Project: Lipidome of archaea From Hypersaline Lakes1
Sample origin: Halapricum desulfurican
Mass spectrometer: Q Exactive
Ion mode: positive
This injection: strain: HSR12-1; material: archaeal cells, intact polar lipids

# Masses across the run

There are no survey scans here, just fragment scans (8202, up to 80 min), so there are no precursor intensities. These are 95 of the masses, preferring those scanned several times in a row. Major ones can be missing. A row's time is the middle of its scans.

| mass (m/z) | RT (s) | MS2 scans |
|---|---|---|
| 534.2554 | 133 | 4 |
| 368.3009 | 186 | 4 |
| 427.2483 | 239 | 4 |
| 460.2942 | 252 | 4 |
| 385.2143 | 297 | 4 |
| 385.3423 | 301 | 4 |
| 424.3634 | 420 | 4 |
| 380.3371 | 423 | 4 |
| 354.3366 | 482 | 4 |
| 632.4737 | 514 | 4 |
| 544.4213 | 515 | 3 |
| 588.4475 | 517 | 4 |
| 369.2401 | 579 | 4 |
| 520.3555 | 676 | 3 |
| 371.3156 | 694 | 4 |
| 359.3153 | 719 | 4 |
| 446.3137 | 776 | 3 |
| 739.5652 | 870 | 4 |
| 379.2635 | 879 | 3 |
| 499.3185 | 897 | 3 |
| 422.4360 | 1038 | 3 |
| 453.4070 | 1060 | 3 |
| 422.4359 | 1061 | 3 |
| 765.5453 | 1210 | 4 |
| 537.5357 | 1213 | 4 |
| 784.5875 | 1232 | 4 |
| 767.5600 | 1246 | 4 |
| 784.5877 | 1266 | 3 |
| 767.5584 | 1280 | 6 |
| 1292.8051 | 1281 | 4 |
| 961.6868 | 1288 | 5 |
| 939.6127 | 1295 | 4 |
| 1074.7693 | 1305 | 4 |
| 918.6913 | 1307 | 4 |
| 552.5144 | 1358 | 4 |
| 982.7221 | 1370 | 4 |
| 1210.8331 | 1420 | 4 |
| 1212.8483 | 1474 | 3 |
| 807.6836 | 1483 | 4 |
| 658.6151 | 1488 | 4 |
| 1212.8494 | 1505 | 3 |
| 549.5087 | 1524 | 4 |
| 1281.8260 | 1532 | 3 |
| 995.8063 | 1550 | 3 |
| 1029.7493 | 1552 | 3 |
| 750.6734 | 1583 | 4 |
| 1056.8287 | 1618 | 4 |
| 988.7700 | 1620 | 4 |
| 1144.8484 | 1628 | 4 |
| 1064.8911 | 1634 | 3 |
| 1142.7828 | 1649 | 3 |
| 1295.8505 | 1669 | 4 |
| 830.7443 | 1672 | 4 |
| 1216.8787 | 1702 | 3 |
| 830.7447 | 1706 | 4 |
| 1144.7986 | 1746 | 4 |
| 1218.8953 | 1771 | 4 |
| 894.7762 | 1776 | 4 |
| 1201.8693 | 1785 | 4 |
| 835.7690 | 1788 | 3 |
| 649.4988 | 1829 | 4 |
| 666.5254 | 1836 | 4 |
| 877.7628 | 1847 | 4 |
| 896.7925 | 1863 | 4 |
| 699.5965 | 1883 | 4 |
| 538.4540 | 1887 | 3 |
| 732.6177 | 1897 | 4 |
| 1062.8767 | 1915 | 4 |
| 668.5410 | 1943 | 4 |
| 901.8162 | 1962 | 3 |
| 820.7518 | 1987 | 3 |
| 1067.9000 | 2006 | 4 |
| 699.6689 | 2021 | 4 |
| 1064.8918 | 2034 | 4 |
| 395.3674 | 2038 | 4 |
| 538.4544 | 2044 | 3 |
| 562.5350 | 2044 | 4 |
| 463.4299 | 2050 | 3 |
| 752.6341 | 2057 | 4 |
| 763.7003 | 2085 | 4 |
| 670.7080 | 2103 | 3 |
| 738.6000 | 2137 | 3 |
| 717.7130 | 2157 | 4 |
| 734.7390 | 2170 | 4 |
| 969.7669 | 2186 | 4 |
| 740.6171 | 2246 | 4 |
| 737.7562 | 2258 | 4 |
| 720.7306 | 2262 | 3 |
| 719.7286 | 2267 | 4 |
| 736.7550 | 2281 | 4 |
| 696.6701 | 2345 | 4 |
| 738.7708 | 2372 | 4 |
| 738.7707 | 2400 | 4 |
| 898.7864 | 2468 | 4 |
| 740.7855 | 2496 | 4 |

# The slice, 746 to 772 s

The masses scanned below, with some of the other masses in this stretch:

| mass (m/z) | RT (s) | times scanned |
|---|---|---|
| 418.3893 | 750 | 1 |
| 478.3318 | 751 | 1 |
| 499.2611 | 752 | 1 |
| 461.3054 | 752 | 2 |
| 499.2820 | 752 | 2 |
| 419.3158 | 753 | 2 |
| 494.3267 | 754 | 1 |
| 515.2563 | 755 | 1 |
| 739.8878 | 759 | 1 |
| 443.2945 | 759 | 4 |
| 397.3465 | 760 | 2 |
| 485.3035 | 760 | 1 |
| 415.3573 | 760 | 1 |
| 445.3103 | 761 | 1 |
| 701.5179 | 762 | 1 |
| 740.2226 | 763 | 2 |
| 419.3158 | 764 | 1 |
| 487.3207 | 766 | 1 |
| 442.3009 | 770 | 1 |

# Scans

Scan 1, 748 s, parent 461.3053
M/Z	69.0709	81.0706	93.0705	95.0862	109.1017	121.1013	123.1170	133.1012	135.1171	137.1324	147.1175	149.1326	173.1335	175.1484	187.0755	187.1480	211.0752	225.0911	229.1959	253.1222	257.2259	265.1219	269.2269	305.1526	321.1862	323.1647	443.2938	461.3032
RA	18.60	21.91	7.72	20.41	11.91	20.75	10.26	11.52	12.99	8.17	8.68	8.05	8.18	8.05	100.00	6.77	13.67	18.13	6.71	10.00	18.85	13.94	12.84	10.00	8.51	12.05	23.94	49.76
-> Tentatively CC(C)=CCCC(C)=CCCC1(C)OC1CCC(C)=CCC1=C(C)C(=O)c2ccccc2C1=O or a related isomer (C31H40O3, [M+H]+). Likely class: Prenol lipids.
Possible structures for C31H40O3 [M+H]+ (probability):
  16% CC(C)=CCCC(C)=CCCC1(C)OC1CCC(C)=CCC1=C(C)C(=O)c2ccccc2C1=O
  6% omega-hydroxymenaquinone-4, CC(=CCCC(C)=CCCC(C)=CCCC(C)=CCC1=C(C)C(=O)c2ccccc2C1=O)CO
  3% CC(=CCCC(C)=CCC1=C(C)C(=O)c2ccccc2C1=O)CCC=C(C)CCC1OC1(C)C
  75% other
Peak assignments:
  m/z 69.0709 C5H9+
  m/z 81.0706 C6H9+
  m/z 93.0705 C7H9+
  m/z 95.0862 C7H11+
  m/z 109.1017 C8H13+
  m/z 121.1013 C9H13+
  m/z 123.1170 C9H15+
  m/z 133.1012 C10H13+
  m/z 135.1171 C10H15+
  m/z 137.1324 C10H17+
  m/z 147.1175 C11H15+
  m/z 149.1326 C11H17+
  m/z 173.1335 C13H17+
  m/z 175.1484 C13H19+
  m/z 187.0755 C12H11O2+
  m/z 229.1959 C17H25+
  m/z 269.2269 C20H29+
  m/z 321.1862 C22H25O2+
  m/z 461.3032 C31H41O3+ (precursor)

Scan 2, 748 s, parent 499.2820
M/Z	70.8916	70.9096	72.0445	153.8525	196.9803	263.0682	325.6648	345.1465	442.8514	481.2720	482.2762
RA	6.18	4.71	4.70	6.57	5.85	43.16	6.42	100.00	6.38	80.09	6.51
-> Mass differences fit H2O to 481.2720. Ranked ion formulas (unconfirmed): C28H39N2O6+, score 0.21.

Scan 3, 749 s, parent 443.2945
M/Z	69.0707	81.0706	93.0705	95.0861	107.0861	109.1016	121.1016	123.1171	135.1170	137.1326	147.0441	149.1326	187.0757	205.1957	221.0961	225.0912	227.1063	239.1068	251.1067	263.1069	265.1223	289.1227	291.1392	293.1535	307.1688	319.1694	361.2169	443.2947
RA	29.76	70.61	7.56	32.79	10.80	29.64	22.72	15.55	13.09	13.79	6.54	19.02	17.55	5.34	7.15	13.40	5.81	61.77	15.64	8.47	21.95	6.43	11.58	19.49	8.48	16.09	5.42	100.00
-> Ion formula C31H39O2+; adduct and structure open. Likely class: Prenol lipids.
Peak assignments:
  m/z 69.0707 C5H9+
  m/z 81.0706 C6H9+
  m/z 93.0705 C7H9+
  m/z 95.0861 C7H11+
  m/z 107.0861 C8H11+
  m/z 109.1016 C8H13+
  m/z 121.1016 C9H13+
  m/z 123.1171 C9H15+
  m/z 135.1170 C10H15+
  m/z 137.1326 C10H17+
  m/z 147.0441 C9H7O2+
  m/z 149.1326 C11H17+
  m/z 187.0757 C12H11O2+
  m/z 205.1957 C15H25+
  m/z 225.0912 C15H13O2+
  m/z 263.1069 C18H15O2+
  m/z 289.1227 C20H17O2+
  m/z 291.1392 C20H19O2+
  m/z 361.2169 C25H29O2+
  m/z 443.2947 C31H39O2+ (precursor)

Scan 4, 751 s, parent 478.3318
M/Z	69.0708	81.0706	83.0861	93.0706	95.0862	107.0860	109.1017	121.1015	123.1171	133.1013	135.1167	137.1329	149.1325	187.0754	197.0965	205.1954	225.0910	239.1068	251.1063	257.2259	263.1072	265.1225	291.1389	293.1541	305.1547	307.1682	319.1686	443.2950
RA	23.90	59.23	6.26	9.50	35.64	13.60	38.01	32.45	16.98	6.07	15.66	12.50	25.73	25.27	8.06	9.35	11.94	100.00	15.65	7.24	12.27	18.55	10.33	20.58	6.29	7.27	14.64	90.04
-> Ion formula probably C31H44NO3+. This ion alone may not settle the call.
Peak assignments:
  m/z 69.0708 C5H9+
  m/z 81.0706 C6H9+
  m/z 83.0861 C6H11+
  m/z 93.0706 C7H9+
  m/z 95.0862 C7H11+
  m/z 107.0860 C8H11+
  m/z 109.1017 C8H13+
  m/z 121.1015 C9H13+
  m/z 123.1171 C9H15+
  m/z 133.1013 C10H13+
  m/z 135.1167 C10H15+
  m/z 137.1329 C10H17+
  m/z 149.1325 C11H17+
  m/z 187.0754 C12H11O2+
  m/z 197.0965 C14H13O+
  m/z 205.1954 C15H25+
  m/z 239.1068 C16H15O2+
  m/z 263.1072 C18H15O2+
  m/z 291.1389 C20H19O2+
  m/z 293.1541 C20H21O2+
  m/z 305.1547 C21H21O2+

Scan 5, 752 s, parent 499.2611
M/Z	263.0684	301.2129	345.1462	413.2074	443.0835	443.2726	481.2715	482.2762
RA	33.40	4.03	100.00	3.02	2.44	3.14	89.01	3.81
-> Ion formula probably C31H40KO3+. This ion alone may not settle the call.

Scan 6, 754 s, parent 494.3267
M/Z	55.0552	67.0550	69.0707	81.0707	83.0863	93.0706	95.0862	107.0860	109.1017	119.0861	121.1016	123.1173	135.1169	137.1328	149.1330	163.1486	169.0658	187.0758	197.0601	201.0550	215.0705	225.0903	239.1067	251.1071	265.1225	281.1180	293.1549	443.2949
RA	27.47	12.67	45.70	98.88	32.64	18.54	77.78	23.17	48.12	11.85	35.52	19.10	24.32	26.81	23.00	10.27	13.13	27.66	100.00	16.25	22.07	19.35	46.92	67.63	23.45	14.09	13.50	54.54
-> Low-mass fragments fit 163.1486 C12H19+, 149.1330 C11H17+, 137.1328 C10H17+, 123.1173 C9H15+, 121.1016 C9H13+, 119.0861 C9H11+, 109.1017 C8H13+, 107.0860 C8H11+, 95.0862 C7H11+, 93.0706 C7H9+, 83.0863 C6H11+, 81.0707 C6H9+, 67.0550 C5H7+.

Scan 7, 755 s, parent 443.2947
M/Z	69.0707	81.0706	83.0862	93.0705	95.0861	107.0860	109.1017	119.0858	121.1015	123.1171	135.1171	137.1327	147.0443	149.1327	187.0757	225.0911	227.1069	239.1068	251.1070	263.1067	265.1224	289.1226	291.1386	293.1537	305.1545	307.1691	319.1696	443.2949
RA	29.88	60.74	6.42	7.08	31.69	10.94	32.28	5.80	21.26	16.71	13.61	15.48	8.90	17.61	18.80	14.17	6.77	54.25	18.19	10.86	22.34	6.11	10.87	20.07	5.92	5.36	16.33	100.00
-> Ion formula C31H39O2+; adduct and structure open. Likely class: Prenol lipids.
Peak assignments:
  m/z 69.0707 C5H9+
  m/z 81.0706 C6H9+
  m/z 83.0862 C6H11+
  m/z 93.0705 C7H9+
  m/z 95.0861 C7H11+
  m/z 107.0860 C8H11+
  m/z 109.1017 C8H13+
  m/z 119.0858 C9H11+
  m/z 121.1015 C9H13+
  m/z 123.1171 C9H15+
  m/z 135.1171 C10H15+
  m/z 137.1327 C10H17+
  m/z 147.0443 C9H7O2+
  m/z 149.1327 C11H17+
  m/z 187.0757 C12H11O2+
  m/z 227.1069 C15H15O2+
  m/z 239.1068 C16H15O2+
  m/z 251.1070 C17H15O2+
  m/z 291.1386 C20H19O2+
  m/z 305.1545 C21H21O2+
  m/z 443.2949 C31H39O2+ (precursor)

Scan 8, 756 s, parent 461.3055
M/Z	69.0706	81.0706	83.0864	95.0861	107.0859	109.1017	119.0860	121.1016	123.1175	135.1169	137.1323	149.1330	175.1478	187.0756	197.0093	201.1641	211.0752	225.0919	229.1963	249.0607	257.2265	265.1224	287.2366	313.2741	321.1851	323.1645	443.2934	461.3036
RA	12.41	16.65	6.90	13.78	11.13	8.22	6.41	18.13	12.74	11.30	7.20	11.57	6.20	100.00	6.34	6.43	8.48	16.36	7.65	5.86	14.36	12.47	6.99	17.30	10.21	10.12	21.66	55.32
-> Low-mass fragments fit 149.1330 C11H17+, 123.1175 C9H15+, 121.1016 C9H13+, 119.0860 C9H11+, 109.1017 C8H13+, 107.0859 C8H11+, 95.0861 C7H11+, 81.0706 C6H9+, 69.0706 C5H9+.

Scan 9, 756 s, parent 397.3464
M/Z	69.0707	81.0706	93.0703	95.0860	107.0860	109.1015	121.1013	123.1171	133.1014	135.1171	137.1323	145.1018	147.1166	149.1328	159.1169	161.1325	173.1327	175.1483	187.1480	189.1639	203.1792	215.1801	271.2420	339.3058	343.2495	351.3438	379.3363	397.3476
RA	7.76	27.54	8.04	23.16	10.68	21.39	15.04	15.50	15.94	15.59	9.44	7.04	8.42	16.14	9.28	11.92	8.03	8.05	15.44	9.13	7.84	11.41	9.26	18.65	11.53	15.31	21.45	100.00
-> Ion formula C28H45O+; adduct and structure open.
Possible structures (probability):
  6% CC(=O)CCC=C(C)CCC=C(C)CCC=C(C)CCC=C(C)CCC=C(C)CO as [M+H-H2O]+
  4% Vitamin D2, C=C1CCC(O)CC1=CC=C1CCCC2(C)C1CCC2C(C)C=CC(C)C(C)C as [M+H]+
  90% other
Peak assignments:
  m/z 69.0707 C5H9+
  m/z 81.0706 C6H9+
  m/z 93.0703 C7H9+
  m/z 95.0860 C7H11+
  m/z 107.0860 C8H11+
  m/z 109.1015 C8H13+
  m/z 121.1013 C9H13+
  m/z 123.1171 C9H15+
  m/z 133.1014 C10H13+
  m/z 135.1171 C10H15+
  m/z 137.1323 C10H17+
  m/z 145.1018 C11H13+
  m/z 147.1166 C11H15+
  m/z 149.1328 C11H17+
  m/z 159.1169 C12H15+
  m/z 161.1325 C12H17+
  m/z 173.1327 C13H17+
  m/z 175.1483 C13H19+
  m/z 189.1639 C14H21+
  m/z 215.1801 C16H23+
  m/z 339.3058 C25H39+
  m/z 397.3476 C28H45O+ (precursor)

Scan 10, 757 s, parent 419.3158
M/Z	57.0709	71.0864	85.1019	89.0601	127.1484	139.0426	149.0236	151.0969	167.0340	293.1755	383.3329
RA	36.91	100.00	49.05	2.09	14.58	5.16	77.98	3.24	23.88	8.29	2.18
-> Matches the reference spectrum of Bis(3,5,5-trimethylhexyl) phthalate. Formula C26H42O4, ion [M+H]+, structure CC(CCOC(=O)c1ccccc1C(=O)OCCC(C)CC(C)(C)C)CC(C)(C)C. Could also be Diisononyl phthalate (CC(C)CCCCCCOC(=O)c1ccccc1C(=O)OCCCCCCC(C)C).
Peak assignments:
  m/z 57.0709 C4H9+
  m/z 71.0864 C5H11+
  m/z 85.1019 C6H13+
  m/z 127.1484 C9H19+
  m/z 149.0236 C8H5O3+
  m/z 167.0340 C8H7O4+
  m/z 293.1755 C17H25O4+

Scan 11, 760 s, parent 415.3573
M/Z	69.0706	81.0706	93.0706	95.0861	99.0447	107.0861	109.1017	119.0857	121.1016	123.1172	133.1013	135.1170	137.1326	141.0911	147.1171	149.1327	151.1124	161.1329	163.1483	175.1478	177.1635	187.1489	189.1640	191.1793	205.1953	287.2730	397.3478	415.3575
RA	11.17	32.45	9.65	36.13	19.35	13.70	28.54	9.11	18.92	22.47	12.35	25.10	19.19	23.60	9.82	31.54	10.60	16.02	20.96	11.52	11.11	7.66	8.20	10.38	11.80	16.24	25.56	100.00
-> Ion formula C28H47O2+; adduct and structure open.
Peak assignments:
  m/z 69.0706 C5H9+
  m/z 81.0706 C6H9+
  m/z 93.0706 C7H9+
  m/z 95.0861 C7H11+
  m/z 99.0447 C5H7O2+
  m/z 107.0861 C8H11+
  m/z 109.1017 C8H13+
  m/z 119.0857 C9H11+
  m/z 121.1016 C9H13+
  m/z 123.1172 C9H15+
  m/z 133.1013 C10H13+
  m/z 135.1170 C10H15+
  m/z 137.1326 C10H17+
  m/z 141.0911 C8H13O2+
  m/z 147.1171 C11H15+
  m/z 149.1327 C11H17+
  m/z 151.1124 C10H15O+
  m/z 161.1329 C12H17+
  m/z 163.1483 C12H19+
  m/z 187.1489 C14H19+
  m/z 189.1640 C14H21+
  m/z 205.1953 C15H25+
  m/z 397.3478 C28H45O+
  m/z 415.3575 C28H47O2+ (precursor)

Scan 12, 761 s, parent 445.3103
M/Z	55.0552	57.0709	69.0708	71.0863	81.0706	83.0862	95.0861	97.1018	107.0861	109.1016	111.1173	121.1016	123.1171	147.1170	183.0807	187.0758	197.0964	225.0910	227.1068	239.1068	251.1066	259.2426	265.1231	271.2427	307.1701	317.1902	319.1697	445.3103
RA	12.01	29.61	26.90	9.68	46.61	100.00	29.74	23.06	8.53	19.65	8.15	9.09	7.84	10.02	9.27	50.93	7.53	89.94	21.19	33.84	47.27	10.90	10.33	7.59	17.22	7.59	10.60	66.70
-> Tentatively Menaquinone-4, CC(C)=CCCC(C)=CCCC(C)=CCCC(C)=CCC1=C(C)C(=O)c2ccccc2C1=O or a related isomer (C31H40O2, [M+H]+). Likely class: Prenol lipids.
Possible structures (probability):
  29% Menaquinone-4, CC(C)=CCCC(C)=CCCC(C)=CCCC(C)=CCC1=C(C)C(=O)c2ccccc2C1=O as [M+H]+
  27% CC(C)=CCCC(C)=CCCC(C)=CCCC1(C)C=Cc2c(C)c(O)c3ccccc3c2O1 as [M+H]+
  5% CC(C)=CCCC(C)=CCCC(C)=CCCC(C)(O)C=Cc1c(C)c(O)c2ccccc2c1O as [M+H-H2O]+
  39% other
Peak assignments:
  m/z 55.0552 C4H7+
  m/z 57.0709 C4H9+
  m/z 69.0708 C5H9+
  m/z 71.0863 C5H11+
  m/z 81.0706 C6H9+
  m/z 83.0862 C6H11+
  m/z 95.0861 C7H11+
  m/z 97.1018 C7H13+
  m/z 107.0861 C8H11+
  m/z 109.1016 C8H13+
  m/z 111.1173 C8H15+
  m/z 121.1016 C9H13+
  m/z 123.1171 C9H15+
  m/z 147.1170 C11H15+
  m/z 183.0807 C13H11O+
  m/z 187.0758 C12H11O2+
  m/z 197.0964 C14H13O+
  m/z 227.1068 C15H15O2+
  m/z 259.2426 C19H31+
  m/z 265.1231 C18H17O2+
  m/z 271.2427 C20H31+
  m/z 307.1701 C21H23O2+
  m/z 445.3103 C31H41O2+ (precursor)

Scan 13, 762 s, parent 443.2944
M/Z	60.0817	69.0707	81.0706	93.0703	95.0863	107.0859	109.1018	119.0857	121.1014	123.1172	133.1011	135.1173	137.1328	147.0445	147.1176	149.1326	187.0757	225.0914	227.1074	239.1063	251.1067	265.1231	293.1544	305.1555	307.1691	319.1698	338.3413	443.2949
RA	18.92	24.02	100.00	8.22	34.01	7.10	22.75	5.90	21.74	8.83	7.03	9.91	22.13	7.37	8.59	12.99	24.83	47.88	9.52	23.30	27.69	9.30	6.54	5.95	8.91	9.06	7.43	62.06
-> Ion formula C31H39O2+; adduct and structure open. Likely class: Prenol lipids.
Peak assignments:
  m/z 69.0707 C5H9+
  m/z 81.0706 C6H9+
  m/z 93.0703 C7H9+
  m/z 95.0863 C7H11+
  m/z 107.0859 C8H11+
  m/z 109.1018 C8H13+
  m/z 119.0857 C9H11+
  m/z 121.1014 C9H13+
  m/z 123.1172 C9H15+
  m/z 133.1011 C10H13+
  m/z 135.1173 C10H15+
  m/z 137.1328 C10H17+
  m/z 147.0445 C9H7O2+
  m/z 147.1176 C11H15+
  m/z 149.1326 C11H17+
  m/z 187.0757 C12H11O2+
  m/z 225.0914 C15H13O2+
  m/z 227.1074 C15H15O2+
  m/z 265.1231 C18H17O2+
  m/z 293.1544 C20H21O2+
  m/z 305.1555 C21H21O2+
  m/z 443.2949 C31H39O2+ (precursor)

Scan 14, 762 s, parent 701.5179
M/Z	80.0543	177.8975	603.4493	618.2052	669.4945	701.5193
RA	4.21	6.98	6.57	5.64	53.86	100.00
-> Mass differences fit CH4O to 669.4945. Ranked ion formulas (unconfirmed): C37H74NaO10+, score 0.36.

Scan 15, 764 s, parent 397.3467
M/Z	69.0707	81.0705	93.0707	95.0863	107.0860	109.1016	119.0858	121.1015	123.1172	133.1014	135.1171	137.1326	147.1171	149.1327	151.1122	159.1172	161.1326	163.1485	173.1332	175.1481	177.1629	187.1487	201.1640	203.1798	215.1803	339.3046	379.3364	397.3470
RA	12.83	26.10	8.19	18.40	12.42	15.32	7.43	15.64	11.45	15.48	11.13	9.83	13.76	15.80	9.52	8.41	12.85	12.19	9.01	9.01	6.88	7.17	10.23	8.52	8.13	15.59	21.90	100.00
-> Ion formula C28H45O+; adduct and structure open.
Peak assignments:
  m/z 69.0707 C5H9+
  m/z 81.0705 C6H9+
  m/z 93.0707 C7H9+
  m/z 95.0863 C7H11+
  m/z 107.0860 C8H11+
  m/z 109.1016 C8H13+
  m/z 119.0858 C9H11+
  m/z 121.1015 C9H13+
  m/z 123.1172 C9H15+
  m/z 133.1014 C10H13+
  m/z 135.1171 C10H15+
  m/z 137.1326 C10H17+
  m/z 147.1171 C11H15+
  m/z 149.1327 C11H17+
  m/z 151.1122 C10H15O+
  m/z 159.1172 C12H15+
  m/z 161.1326 C12H17+
  m/z 163.1485 C12H19+
  m/z 173.1332 C13H17+
  m/z 175.1481 C13H19+
  m/z 187.1487 C14H19+
  m/z 201.1640 C15H21+
  m/z 203.1798 C15H23+
  m/z 215.1803 C16H23+
  m/z 397.3470 C28H45O+ (precursor)

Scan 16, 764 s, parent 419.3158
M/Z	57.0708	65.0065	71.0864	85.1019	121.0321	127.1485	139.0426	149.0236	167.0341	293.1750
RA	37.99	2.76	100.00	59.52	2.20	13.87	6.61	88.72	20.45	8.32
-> [M+H]+ of Bis(3,5,5-trimethylhexyl) phthalate (C26H42O4); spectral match. CC(CCOC(=O)c1ccccc1C(=O)OCCC(C)CC(C)(C)C)CC(C)(C)C The isomer Diisononyl phthalate (CC(C)CCCCCCOC(=O)c1ccccc1C(=O)OCCCCCCC(C)C) fits about as well.
Peak assignments:
  m/z 57.0708 C4H9+
  m/z 71.0864 C5H11+
  m/z 85.1019 C6H13+
  m/z 127.1485 C9H19+
  m/z 149.0236 C8H5O3+
  m/z 167.0341 C8H7O4+

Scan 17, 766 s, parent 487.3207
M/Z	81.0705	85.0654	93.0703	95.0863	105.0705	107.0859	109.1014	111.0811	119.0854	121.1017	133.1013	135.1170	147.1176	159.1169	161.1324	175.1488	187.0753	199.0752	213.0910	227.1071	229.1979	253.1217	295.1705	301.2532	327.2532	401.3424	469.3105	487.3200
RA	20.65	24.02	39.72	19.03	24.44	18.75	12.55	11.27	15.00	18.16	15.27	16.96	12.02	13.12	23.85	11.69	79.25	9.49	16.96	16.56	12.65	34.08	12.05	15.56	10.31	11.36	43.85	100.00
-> Low-mass fragments fit 147.1176 C11H15+, 135.1170 C10H15+, 121.1017 C9H13+, 111.0811 C7H11O+, 109.1014 C8H13+, 107.0859 C8H11+, 105.0705 C8H9+, 95.0863 C7H11+, 93.0703 C7H9+, 85.0654 C5H9O+, 81.0705 C6H9+.

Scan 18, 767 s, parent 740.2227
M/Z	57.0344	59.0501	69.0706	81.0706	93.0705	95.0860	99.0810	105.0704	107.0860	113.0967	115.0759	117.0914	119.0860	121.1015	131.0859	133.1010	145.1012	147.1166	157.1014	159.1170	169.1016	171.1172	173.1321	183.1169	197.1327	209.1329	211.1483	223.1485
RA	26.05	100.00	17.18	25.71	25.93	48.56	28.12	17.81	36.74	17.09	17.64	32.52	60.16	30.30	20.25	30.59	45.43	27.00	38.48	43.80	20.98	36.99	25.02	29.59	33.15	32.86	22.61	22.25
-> Low-mass fragments fit 171.1172 C13H15+, 169.1016 C13H13+, 131.0859 C10H11+, 121.1015 C9H13+, 119.0860 C9H11+, 117.0914 C6H13O2+, 115.0759 C6H11O2+, 113.0967 C7H13O+, 107.0860 C8H11+, 105.0704 C8H9+, 99.0810 C6H11O+, 95.0860 C7H11+, 93.0705 C7H9+, 81.0706 C6H9+, 69.0706 C5H9+.

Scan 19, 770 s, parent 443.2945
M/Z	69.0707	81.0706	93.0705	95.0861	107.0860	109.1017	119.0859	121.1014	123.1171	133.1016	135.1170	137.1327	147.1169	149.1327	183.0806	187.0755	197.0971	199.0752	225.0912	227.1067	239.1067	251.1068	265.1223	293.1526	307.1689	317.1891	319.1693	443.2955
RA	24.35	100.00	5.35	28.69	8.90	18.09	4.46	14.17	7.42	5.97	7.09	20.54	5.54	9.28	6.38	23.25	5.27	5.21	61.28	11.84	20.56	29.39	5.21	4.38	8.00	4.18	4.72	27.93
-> Ion formula C31H39O2+; adduct and structure open. Likely class: Prenol lipids.
Peak assignments:
  m/z 69.0707 C5H9+
  m/z 81.0706 C6H9+
  m/z 93.0705 C7H9+
  m/z 95.0861 C7H11+
  m/z 107.0860 C8H11+
  m/z 109.1017 C8H13+
  m/z 119.0859 C9H11+
  m/z 121.1014 C9H13+
  m/z 123.1171 C9H15+
  m/z 133.1016 C10H13+
  m/z 135.1170 C10H15+
  m/z 137.1327 C10H17+
  m/z 147.1169 C11H15+
  m/z 149.1327 C11H17+
  m/z 183.0806 C13H11O+
  m/z 187.0755 C12H11O2+
  m/z 197.0971 C14H13O+
  m/z 225.0912 C15H13O2+
  m/z 443.2955 C31H39O2+ (precursor)

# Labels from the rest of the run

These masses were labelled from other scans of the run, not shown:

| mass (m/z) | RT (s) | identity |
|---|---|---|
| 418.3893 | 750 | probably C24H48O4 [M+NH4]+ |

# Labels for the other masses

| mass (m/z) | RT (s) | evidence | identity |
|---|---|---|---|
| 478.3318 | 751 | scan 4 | tentatively C31H44NO3+ |
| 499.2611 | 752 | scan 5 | tentatively C31H40KO3+ |
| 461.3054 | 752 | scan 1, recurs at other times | tentatively CC(C)=CCCC(C)=CCCC1(C)OC1CCC(C)=CCC1=C(C)C(=O)c2ccccc2C1=O or an isomer, C31H40O3 [M+H]+ (perhaps background, or a peak's tail) |
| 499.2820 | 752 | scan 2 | no label |
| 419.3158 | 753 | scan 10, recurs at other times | putatively Bis(3,5,5-trimethylhexyl) phthalate or an isomer, C26H42O4 [M+H]+, usually a lab contaminant (perhaps background, or a peak's tail) |
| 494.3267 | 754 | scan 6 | no label |
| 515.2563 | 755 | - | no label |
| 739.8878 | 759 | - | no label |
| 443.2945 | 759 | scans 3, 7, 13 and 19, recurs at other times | C31H39O2+ (perhaps background, or a peak's tail) |
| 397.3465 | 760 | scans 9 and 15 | C28H45O+ |
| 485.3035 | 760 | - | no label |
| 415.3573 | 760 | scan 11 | C28H47O2+ |
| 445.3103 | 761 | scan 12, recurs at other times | tentatively Menaquinone-4 or an isomer, C31H40O2 [M+H]+ (perhaps background, or a peak's tail) |
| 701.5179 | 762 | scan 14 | no label |
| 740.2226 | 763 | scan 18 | no label |
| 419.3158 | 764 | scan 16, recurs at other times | putatively Bis(3,5,5-trimethylhexyl) phthalate or an isomer, C26H42O4 [M+H]+, usually a lab contaminant (perhaps background, or a peak's tail) |
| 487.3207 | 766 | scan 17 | no label |
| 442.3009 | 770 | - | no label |